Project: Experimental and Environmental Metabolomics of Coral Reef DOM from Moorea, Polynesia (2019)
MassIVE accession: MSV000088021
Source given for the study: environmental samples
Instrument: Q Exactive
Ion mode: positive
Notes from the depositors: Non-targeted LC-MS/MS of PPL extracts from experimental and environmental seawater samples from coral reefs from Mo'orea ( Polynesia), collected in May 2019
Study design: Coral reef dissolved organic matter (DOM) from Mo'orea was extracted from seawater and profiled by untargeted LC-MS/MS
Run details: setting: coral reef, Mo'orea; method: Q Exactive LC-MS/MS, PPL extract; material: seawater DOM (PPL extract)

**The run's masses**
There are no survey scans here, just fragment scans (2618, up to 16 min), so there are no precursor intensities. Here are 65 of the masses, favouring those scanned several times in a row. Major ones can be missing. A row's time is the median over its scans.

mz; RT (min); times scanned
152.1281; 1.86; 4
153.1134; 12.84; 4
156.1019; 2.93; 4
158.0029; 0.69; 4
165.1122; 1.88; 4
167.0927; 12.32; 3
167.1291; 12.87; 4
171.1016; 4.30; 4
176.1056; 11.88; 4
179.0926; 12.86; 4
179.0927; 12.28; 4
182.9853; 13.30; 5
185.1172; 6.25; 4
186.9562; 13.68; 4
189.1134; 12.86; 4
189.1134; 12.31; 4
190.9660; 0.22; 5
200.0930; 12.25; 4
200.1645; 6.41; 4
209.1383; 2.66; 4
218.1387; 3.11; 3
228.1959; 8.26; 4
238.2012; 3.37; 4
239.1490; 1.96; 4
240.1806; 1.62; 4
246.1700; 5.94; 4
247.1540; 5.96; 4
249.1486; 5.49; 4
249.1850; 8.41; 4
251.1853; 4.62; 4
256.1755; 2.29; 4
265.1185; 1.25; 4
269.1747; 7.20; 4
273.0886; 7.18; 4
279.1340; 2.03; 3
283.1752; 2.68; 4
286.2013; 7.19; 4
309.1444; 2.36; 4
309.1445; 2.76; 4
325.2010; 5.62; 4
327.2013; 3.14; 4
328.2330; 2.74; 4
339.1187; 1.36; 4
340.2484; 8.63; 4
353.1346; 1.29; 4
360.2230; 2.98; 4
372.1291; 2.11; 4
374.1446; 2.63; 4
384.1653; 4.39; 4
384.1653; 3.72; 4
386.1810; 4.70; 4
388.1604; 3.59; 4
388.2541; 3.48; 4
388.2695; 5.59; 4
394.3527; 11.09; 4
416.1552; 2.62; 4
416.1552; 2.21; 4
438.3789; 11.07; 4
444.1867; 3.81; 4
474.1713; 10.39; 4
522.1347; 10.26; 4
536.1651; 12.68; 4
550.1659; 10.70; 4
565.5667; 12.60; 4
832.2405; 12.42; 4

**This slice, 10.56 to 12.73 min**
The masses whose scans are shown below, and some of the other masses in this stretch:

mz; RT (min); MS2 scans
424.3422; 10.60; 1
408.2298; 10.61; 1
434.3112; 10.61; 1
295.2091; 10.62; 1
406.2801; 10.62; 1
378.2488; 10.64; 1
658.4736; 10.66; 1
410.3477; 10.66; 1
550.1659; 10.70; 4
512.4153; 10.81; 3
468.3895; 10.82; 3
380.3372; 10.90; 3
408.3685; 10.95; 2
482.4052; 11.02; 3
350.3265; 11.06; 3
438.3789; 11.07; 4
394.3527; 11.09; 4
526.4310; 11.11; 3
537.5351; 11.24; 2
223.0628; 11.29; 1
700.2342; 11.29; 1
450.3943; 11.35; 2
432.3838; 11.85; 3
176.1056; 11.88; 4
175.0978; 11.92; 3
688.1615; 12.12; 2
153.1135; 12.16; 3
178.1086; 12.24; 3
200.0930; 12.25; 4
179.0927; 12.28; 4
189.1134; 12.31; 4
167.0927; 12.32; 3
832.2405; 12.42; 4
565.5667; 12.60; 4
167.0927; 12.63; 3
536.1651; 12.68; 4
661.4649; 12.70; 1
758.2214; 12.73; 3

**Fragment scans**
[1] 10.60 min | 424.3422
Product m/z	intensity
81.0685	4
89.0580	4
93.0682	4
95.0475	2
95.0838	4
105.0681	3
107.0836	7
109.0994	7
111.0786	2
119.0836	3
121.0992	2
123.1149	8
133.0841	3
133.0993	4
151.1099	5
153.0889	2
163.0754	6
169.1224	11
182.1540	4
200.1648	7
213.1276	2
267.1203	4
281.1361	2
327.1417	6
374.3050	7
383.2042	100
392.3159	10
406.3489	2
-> Ion formula probably C25H46NO4+. This scan alone may not settle the call. Much of the strong signal is not assigned to this ion.

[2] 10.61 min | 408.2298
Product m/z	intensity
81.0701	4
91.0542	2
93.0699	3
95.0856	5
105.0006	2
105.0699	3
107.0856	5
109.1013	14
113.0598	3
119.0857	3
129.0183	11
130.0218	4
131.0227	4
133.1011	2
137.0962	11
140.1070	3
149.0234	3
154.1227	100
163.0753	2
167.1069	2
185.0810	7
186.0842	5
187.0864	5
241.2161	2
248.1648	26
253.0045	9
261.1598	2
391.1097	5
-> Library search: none. No confident formula. By mass alone: 154.1227 C9H16NO+, 137.0962 C9H13O+, 129.0183 C5H5O4+, 109.1013 C8H13+, 95.0856 C7H11+.

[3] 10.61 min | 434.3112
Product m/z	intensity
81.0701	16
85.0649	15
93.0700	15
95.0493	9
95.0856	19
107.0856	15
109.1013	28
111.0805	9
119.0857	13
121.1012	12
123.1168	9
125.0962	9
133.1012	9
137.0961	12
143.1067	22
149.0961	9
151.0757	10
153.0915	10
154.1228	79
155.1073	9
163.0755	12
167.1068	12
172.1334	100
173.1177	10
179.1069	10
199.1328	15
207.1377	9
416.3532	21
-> Ion formula C22H44NO7+; adduct and structure open. This scan alone may not settle the call.
Peaks:
- 81.0701 C6H9+
- 85.0649 C5H9O+
- 93.0700 C7H9+
- 95.0493 C6H7O+
- 95.0856 C7H11+
- 107.0856 C8H11+
- 109.1013 C8H13+
- 111.0805 C7H11O+
- 119.0857 C9H11+
- 123.1168 C9H15+
- 125.0962 C8H13O+
- 133.1012 C10H13+
- 137.0961 C9H13O+
- 143.1067 C8H15O2+
- 149.0961 C10H13O+
- 151.0757 C9H11O2+
- 153.0915 C9H13O2+
- 154.1228 C9H16NO+
- 155.1073 C9H15O2+
- 163.0755 C10H11O2+
- 167.1068 C10H15O2+
- 172.1334 C9H18NO2+
- 173.1177 C9H17O3+
- 179.1069 C11H15O2+
- 199.1328 C11H19O3+
- 207.1377 C13H19O2+

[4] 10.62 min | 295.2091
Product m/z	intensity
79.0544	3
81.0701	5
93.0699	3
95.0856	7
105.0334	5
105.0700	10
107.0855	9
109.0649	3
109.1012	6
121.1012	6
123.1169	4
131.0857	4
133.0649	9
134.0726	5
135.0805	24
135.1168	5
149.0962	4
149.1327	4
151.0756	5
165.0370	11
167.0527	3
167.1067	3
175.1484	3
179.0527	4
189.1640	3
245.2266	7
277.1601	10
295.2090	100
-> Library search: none. No confident formula. By mass alone: 149.1327 C11H17+, 149.0962 C10H13O+, 135.1168 C10H15+, 135.0805 C9H11O+, 123.1169 C9H15+, 109.1012 C8H13+, 109.0649 C7H9O+, 107.0855 C8H11+, 105.0700 C8H9+, 95.0856 C7H11+, 93.0699 C7H9+, 81.0701 C6H9+, 79.0544 C6H7+.

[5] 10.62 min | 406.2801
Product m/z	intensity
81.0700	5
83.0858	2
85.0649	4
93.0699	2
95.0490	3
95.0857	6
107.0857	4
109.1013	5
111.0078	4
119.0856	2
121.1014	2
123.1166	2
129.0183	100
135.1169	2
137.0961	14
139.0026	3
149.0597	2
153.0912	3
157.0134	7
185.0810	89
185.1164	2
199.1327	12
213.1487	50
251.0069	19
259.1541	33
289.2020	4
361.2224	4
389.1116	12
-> Tentatively CCCCCCOC(=O)C(O)(CC(=O)OCCCC)CC(=O)OCCCC or a related isomer (C20H36O7, [M+NH4]+). Likely class: Carboxylic acids and derivatives.
Chance of each structure for C20H36O7 [M+NH4]+:
- CCCCCCOC(=O)C(O)(CC(=O)OCCCC)CC(=O)OCCCC: 25%
- CCCCCCOC(=O)CC(O)(CC(=O)OCCCC)C(=O)OCCCC (in silico): 10%
- not listed: 65%
Peaks:
- 81.0700 C6H9+
- 95.0857 C7H11+
- 107.0857 C8H11+
- 109.1013 C8H13+
- 111.0078 C5H3O3+
- 129.0183 C5H5O4+
- 137.0961 C9H13O+
- 157.0134 C6H5O5+
- 185.0810 C9H13O4+
- 199.1327 C11H19O3+
- 213.1487 C12H21O3+
- 259.1541 C13H23O5+

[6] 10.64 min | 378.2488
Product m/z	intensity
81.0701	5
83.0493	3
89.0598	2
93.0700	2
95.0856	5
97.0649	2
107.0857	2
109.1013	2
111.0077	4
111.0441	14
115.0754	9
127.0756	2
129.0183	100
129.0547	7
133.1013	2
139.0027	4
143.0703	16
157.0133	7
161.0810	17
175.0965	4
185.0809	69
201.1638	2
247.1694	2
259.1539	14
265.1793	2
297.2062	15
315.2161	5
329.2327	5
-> [M+NH4]+ of C18H32O7; best candidate, uncertain: Tributyl citrate, CCCCOC(=O)CC(O)(CC(=O)OCCCC)C(=O)OCCCC. Likely class: Carboxylic acids and derivatives.
Chance of each structure for C18H32O7 [M+NH4]+:
- Tributyl citrate, CCCCOC(=O)CC(O)(CC(=O)OCCCC)C(=O)OCCCC: 60%
- tris(2-methylpropyl) 2-hydroxypropane-1,2,3-tricarboxylate, CC(C)COC(=O)CC(O)(CC(=O)OCC(C)C)C(=O)OCC(C)C: 10%
- CCCCOC(=O)CC(O)(CC(=O)OCC(C)C)C(=O)OCC(C)C: 4%
- not listed: 26%
Peaks:
- 81.0701 C6H9+
- 95.0856 C7H11+
- 111.0077 C5H3O3+
- 111.0441 C6H7O2+
- 115.0754 C6H11O2+
- 129.0183 C5H5O4+
- 129.0547 C6H9O3+
- 143.0703 C7H11O3+
- 157.0133 C6H5O5+
- 161.0810 C7H13O4+
- 175.0965 C8H15O4+
- 185.0809 C9H13O4+
- 259.1539 C13H23O5+
- 297.2062 C17H29O4+
- 315.2161 C17H31O5+ loss of CH5NO2

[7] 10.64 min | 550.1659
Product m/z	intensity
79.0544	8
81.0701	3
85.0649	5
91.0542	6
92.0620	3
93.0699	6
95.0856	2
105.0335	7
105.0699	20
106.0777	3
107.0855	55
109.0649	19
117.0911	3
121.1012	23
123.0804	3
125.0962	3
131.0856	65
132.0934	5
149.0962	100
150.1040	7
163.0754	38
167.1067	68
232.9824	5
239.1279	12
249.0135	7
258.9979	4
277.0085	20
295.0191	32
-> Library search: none. Candidate ion formulas, none certain: C20H34NNaO13P+, score 0.19. By mass alone: 167.1067 C10H15O2+, 149.0962 C10H13O+, 131.0856 C10H11+, 109.0649 C7H9O+, 107.0855 C8H11+, 105.0699 C8H9+, 93.0699 C7H9+, 91.0542 C7H7+, 79.0544 C6H7+.

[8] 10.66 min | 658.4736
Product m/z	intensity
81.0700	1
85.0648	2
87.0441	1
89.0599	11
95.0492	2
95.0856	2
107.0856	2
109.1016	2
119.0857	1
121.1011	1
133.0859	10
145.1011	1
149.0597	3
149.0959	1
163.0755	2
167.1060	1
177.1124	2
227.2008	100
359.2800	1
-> Likely CCCCCCCCCCCC(=O)OCCOCCOCCOCCOCCOCCOCCOCCOCCOCCO or a close isomer (C32H64O12, [M+NH4]+). Likely class: Fatty Acyls.
Peaks:
- 89.0599 C4H9O2+
- 133.0859 C6H13O3+
- 227.2008 C14H27O2+

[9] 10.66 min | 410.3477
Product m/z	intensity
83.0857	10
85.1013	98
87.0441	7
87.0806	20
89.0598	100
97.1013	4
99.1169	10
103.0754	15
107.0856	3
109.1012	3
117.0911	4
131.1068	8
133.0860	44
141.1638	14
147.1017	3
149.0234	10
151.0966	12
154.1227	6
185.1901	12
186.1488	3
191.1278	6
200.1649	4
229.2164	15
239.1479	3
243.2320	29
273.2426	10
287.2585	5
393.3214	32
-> Tentatively 2-[2-[2-[2-(2-undecoxyethoxy)ethoxy]ethoxy]ethoxy]ethanol, CCCCCCCCCCCOCCOCCOCCOCCOCCO or a related isomer (C21H44O6, [M+NH4]+). Likely class: Organooxygen compounds.
Peaks:
- 83.0857 C6H11+
- 85.1013 C6H13+
- 87.0441 C4H7O2+
- 87.0806 C5H11O+
- 97.1013 C7H13+
- 99.1169 C7H15+
- 103.0754 C5H11O2+
- 117.0911 C6H13O2+
- 131.1068 C7H15O2+
- 141.1638 C10H21+
- 151.0966 C6H15O4+
- 154.1227 C9H16NO+
- 185.1901 C12H25O+
- 191.1278 C9H19O4+
- 393.3214 C21H45O6+ loss of NH3

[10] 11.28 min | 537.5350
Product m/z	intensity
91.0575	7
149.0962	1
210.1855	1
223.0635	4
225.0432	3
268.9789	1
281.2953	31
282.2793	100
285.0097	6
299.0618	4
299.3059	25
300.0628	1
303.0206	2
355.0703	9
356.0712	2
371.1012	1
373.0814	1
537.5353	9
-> Tentatively N-[2-(hexadecanoylamino)ethyl]hexadecanamide, CCCCCCCCCCCCCCCC(=O)NCCNC(=O)CCCCCCCCCCCCCCC or a related isomer (C34H68N2O2, [M+H]+). Likely class: Fatty Acyls.
Peaks:
- 281.2953 C18H37N2+
- 282.2793 C18H36NO+
- 299.3059 C18H39N2O+
- 537.5353 C34H69N2O2+ (precursor)

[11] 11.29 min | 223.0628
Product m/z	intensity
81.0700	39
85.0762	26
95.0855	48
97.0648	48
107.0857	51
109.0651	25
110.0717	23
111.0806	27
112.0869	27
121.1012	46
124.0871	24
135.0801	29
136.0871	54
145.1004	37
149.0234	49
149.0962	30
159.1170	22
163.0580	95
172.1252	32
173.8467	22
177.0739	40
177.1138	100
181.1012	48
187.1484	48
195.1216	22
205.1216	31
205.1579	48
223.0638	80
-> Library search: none. No confident formula. By mass alone: 135.0801 C9H11O+, 111.0806 C7H11O+, 109.0651 C7H9O+, 107.0857 C8H11+, 97.0648 C6H9O+, 95.0855 C7H11+, 85.0762 C4H9N2+, 81.0700 C6H9+.

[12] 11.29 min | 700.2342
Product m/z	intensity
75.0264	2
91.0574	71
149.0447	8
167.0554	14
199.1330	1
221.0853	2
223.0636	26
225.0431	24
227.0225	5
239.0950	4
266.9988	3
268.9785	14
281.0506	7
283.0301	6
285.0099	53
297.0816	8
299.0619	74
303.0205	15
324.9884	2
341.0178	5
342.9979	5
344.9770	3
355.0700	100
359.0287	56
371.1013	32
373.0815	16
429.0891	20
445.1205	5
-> Likely siloxane background ion.

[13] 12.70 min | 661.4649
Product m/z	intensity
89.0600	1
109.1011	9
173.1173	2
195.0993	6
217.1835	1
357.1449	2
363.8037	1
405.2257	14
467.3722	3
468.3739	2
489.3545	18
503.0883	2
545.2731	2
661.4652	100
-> Ion formula probably C37H66NaO8+.
Peaks:
- 109.1011 C8H13+
- 173.1173 C9H17O3+
- 195.0993 C9H16NaO3+
- 405.2257 C21H34NaO6+
- 489.3545 C28H50NaO5+
- 661.4652 C37H66NaO8+ (precursor)

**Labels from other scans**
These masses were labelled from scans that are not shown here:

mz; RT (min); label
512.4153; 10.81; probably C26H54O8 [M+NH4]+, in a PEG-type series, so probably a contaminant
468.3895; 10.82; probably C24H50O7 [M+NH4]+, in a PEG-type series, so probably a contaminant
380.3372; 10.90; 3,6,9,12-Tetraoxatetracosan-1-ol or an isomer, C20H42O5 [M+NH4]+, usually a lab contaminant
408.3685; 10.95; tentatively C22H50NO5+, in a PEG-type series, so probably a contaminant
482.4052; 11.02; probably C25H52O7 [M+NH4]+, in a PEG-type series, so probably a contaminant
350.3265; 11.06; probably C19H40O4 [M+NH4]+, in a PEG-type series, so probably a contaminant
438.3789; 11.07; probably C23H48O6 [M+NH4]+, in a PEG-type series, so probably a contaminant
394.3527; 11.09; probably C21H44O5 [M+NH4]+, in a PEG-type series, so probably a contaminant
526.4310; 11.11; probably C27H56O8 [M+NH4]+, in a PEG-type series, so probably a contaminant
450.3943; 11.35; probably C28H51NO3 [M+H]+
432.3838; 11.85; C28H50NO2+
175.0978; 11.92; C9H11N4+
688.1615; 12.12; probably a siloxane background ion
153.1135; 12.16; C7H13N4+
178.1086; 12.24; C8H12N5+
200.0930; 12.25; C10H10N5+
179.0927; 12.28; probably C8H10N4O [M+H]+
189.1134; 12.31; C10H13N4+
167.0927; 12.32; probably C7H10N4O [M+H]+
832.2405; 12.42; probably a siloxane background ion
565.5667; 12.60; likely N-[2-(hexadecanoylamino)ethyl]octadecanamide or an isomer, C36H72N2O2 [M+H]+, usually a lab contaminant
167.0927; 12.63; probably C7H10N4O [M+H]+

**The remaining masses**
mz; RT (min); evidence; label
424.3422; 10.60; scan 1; tentatively C25H46NO4+ (the spectrum may be mixed)
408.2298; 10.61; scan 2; unassigned
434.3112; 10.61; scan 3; probably C22H44NO7+
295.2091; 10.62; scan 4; unassigned
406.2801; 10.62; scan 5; tentatively CCCCCCOC(=O)C(O)(CC(=O)OCCCC)CC(=O)OCCCC or an isomer, C20H36O7 [M+NH4]+, usually a lab contaminant
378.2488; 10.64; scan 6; tentatively Tributyl citrate, C18H32O7 [M+NH4]+, usually a lab contaminant
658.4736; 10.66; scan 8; likely CCCCCCCCCCCC(=O)OCCOCCOCCOCCOCCOCCOCCOCCOCCOCCO or an isomer, C32H64O12 [M+NH4]+, usually a lab contaminant
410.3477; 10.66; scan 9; tentatively 2-[2-[2-[2-(2-undecoxyethoxy)ethoxy]ethoxy]ethoxy]ethanol or an isomer, C21H44O6 [M+NH4]+, usually a lab contaminant
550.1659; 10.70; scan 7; unassigned
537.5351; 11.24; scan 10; tentatively N-[2-(hexadecanoylamino)ethyl]hexadecanamide or an isomer, C34H68N2O2 [M+H]+, usually a lab contaminant
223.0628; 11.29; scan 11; unassigned
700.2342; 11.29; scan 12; probably a siloxane background ion
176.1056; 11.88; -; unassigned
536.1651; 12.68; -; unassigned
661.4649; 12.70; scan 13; tentatively C37H66NaO8+
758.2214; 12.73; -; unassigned